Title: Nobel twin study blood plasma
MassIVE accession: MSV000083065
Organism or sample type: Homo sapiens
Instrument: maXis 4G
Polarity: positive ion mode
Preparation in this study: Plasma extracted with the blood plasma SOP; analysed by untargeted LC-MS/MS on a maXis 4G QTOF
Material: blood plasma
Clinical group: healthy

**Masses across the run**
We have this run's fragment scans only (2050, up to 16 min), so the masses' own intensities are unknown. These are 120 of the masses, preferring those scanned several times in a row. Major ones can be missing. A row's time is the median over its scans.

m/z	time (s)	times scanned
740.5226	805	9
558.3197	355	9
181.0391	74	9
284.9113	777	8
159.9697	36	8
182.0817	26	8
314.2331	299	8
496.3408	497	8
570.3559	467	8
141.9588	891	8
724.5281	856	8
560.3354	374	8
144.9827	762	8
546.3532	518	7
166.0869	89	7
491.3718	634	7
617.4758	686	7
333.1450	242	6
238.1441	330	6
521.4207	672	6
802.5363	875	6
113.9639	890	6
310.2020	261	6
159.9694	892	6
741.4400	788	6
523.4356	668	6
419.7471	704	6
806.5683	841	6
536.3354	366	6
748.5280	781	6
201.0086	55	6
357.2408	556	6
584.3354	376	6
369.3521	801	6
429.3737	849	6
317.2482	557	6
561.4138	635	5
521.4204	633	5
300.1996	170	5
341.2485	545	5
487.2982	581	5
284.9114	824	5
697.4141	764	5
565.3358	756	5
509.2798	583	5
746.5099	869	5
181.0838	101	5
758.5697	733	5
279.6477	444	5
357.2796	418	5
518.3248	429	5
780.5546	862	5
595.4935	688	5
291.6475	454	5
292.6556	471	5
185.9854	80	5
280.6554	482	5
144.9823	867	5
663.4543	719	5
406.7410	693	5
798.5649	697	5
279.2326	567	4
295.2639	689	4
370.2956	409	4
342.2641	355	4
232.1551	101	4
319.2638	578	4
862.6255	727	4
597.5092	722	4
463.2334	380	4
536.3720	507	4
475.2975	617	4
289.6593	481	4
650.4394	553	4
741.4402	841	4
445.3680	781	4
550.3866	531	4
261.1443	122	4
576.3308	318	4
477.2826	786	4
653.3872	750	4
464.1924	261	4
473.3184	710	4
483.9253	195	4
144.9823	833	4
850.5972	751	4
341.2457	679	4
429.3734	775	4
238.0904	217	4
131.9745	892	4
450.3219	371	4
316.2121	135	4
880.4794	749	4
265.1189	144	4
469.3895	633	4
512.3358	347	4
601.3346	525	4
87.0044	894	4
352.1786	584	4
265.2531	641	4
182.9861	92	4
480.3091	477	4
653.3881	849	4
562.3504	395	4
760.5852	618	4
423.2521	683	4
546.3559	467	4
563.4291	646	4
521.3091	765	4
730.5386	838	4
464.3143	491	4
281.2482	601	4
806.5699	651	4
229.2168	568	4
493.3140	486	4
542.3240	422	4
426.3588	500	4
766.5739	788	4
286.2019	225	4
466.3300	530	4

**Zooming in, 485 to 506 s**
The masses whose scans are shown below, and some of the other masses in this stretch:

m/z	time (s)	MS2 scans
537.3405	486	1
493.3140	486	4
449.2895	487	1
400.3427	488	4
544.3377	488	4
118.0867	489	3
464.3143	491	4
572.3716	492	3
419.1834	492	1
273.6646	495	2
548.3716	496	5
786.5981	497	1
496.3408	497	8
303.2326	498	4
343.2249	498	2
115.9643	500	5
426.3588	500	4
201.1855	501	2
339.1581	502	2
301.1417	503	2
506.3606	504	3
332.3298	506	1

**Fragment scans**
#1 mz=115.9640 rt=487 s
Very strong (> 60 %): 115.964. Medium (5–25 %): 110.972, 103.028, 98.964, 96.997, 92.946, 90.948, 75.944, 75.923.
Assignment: Likely inorganic or metal-containing ion. Confidence 0.65.

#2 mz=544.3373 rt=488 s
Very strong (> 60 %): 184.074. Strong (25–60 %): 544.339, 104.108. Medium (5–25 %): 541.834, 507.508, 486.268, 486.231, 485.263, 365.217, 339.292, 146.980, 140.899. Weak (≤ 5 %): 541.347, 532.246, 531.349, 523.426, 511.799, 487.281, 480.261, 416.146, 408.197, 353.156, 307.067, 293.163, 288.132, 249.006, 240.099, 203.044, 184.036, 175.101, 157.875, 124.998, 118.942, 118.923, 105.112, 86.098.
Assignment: Best ion formula, uncertain: C26H52NNaO7P+. Confidence 0.74.
Assigned peaks:
- 544.339 C26H52NNaO7P+ precursor
- 485.263 C23H43NaO7P+ loss of C3H9N
- 104.108 C5H14NO+

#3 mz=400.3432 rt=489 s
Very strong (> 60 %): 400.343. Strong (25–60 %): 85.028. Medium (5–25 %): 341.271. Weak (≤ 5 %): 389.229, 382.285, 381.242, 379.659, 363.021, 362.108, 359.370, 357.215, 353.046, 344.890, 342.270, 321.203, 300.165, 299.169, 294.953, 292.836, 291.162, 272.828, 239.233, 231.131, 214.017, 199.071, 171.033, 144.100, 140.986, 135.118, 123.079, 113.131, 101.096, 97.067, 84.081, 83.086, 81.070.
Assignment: Composition C23H46NO4+; not identified further. Confidence 0.98. Likely class: Fatty Acyls. A better scan would help confirm this.
Assigned peaks:
- 400.343 C23H46NO4+ precursor
- 85.028 C4H5O2+
- 81.070 C6H9+

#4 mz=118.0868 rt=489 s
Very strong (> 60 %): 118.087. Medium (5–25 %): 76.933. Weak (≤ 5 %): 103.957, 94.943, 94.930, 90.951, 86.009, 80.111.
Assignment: Best ion formula, uncertain: C5H12NO2+.

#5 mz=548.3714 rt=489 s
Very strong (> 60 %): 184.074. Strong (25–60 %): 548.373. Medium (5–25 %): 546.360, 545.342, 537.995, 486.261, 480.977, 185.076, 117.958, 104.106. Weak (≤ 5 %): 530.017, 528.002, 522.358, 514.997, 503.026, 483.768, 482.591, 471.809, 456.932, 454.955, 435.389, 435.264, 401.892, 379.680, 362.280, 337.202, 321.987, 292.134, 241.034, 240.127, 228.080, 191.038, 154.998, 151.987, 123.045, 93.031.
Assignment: Probably LPC 20:2, C28H54NO7P, as [M+H]+. Confidence 0.74.
Assigned peaks:
- 548.373 C28H55NO7P+ precursor
- 522.358 C26H53NO7P+ loss of C2H2
- 184.074 C5H15NO4P+

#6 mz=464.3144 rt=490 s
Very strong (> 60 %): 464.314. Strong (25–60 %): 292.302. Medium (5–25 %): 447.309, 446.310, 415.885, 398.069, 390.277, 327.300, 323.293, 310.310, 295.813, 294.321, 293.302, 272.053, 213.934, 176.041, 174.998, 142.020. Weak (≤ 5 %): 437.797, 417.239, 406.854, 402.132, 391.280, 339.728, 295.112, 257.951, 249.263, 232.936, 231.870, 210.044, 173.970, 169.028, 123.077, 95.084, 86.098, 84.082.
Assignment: Composition C23H47NO6P+; not identified further.

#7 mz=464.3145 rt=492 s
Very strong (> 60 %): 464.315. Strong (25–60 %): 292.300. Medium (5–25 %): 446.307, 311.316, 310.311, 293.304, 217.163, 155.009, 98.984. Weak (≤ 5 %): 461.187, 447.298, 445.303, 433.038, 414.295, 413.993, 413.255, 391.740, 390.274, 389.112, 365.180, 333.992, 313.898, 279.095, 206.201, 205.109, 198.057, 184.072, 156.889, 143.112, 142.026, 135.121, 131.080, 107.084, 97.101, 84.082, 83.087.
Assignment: Probably LPE O-18:2, C23H46NO6P, as [M+H]+. Confidence 0.74.
Assigned peaks:
- 464.315 C23H47NO6P+ precursor
- 310.311 C20H40NO+ loss of C3H7O5P
- 292.300 C20H38N+ loss of C3H9O6P
- 142.026 C2H9NO4P+
- 98.984 H4O4P+
- 97.101 C7H13+

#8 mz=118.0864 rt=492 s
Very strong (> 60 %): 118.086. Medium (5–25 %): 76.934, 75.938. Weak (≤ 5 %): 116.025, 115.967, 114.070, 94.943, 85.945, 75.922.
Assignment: Best ion formula, uncertain: C5H12NO2+. A better scan would help confirm this.

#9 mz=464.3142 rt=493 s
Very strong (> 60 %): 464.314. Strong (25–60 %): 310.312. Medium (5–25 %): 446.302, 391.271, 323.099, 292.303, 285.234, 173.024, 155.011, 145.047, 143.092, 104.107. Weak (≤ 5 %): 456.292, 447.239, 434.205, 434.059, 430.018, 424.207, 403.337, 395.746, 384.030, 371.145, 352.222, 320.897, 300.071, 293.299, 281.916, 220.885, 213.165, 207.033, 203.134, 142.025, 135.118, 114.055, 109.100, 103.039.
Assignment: Ion C23H47NO6P+, likely [M+H]+ of C23H46NO6P; structure open.

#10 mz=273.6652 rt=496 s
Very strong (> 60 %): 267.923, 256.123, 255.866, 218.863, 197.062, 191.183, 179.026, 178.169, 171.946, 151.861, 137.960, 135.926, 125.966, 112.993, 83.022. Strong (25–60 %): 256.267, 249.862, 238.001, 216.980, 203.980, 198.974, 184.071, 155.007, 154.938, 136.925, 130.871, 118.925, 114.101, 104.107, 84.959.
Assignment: Likely inorganic or metal-containing ion. A better scan would help confirm this. Confidence 0.75.

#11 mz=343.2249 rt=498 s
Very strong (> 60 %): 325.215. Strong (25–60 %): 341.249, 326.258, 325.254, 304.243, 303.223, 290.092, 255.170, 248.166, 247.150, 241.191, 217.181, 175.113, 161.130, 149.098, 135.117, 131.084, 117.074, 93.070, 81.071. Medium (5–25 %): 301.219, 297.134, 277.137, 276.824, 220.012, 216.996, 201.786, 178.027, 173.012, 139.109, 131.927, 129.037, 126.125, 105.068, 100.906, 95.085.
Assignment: Tentatively the lipid FA 20:4;O (C20H32O3, [M+Na]+). Much of the strong signal is not assigned to this ion.

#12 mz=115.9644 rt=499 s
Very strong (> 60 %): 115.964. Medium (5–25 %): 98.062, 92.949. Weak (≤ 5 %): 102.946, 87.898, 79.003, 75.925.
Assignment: Likely inorganic or metal-containing ion. A better scan would help confirm this. Confidence 0.76.

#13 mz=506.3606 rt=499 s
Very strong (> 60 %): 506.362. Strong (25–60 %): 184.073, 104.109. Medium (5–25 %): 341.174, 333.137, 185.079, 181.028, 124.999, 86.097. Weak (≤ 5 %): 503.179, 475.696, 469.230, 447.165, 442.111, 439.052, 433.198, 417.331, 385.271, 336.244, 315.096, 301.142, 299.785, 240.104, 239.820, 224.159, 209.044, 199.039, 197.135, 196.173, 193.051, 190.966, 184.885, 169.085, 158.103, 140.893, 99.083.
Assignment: Composition C26H53NO6P+; not identified further. Confidence 1.00. Likely class: Glycerophospholipids.
Assigned peaks:
- 506.362 C26H53NO6P+ precursor
- 385.271 C18H42O6P+ loss of C8H11N
- 184.073 C5H15NO4P+
- 124.999 C2H6O4P+
- 86.097 C5H12N+

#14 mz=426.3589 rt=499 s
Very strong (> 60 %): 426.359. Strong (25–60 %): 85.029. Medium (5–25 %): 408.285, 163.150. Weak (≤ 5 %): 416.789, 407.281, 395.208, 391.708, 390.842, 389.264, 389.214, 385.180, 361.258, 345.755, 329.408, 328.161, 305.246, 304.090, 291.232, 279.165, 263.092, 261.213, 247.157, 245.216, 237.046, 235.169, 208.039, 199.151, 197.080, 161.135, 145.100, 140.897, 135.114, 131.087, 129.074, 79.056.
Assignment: Best ion formula, uncertain: C25H48NO4+. Confidence 0.80.
Assigned peaks:
- 426.359 C25H48NO4+ precursor
- 85.029 C4H5O2+

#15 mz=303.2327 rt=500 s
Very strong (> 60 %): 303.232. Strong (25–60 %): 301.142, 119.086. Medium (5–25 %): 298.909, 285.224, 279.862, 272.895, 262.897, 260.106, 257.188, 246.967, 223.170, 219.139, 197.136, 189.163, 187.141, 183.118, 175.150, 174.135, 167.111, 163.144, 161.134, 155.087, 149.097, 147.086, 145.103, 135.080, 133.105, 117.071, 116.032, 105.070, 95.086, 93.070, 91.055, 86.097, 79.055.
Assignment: Low-mass fragments fit 149.097 C10H13O+, 135.080 C9H11O+, 119.086 C9H11+, 105.070 C8H9+, 95.086 C7H11+, 93.070 C7H9+, 91.055 C7H7+.

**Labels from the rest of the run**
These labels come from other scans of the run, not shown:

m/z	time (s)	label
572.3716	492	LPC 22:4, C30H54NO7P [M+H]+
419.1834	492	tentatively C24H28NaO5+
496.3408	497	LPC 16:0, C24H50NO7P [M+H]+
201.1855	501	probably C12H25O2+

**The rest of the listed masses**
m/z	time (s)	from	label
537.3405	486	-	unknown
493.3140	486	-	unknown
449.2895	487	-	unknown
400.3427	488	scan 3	probably C23H46NO4+
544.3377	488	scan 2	tentatively C26H52NNaO7P+
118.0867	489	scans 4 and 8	tentatively C5H12NO2+
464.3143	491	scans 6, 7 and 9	likely LPE O-18:2, C23H46NO6P [M+H]+
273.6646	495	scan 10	probably an inorganic or metal-containing ion
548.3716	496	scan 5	likely LPC 20:2, C28H54NO7P [M+H]+
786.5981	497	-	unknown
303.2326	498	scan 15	unknown
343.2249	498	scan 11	tentatively FA 20:4;O, C20H32O3 [M+Na]+ (the spectrum may be mixed)
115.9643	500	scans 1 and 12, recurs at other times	probably an inorganic or metal-containing ion (perhaps background, or a peak's tail)
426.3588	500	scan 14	tentatively C25H48NO4+
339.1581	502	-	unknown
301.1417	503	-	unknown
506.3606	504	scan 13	C26H53NO6P+
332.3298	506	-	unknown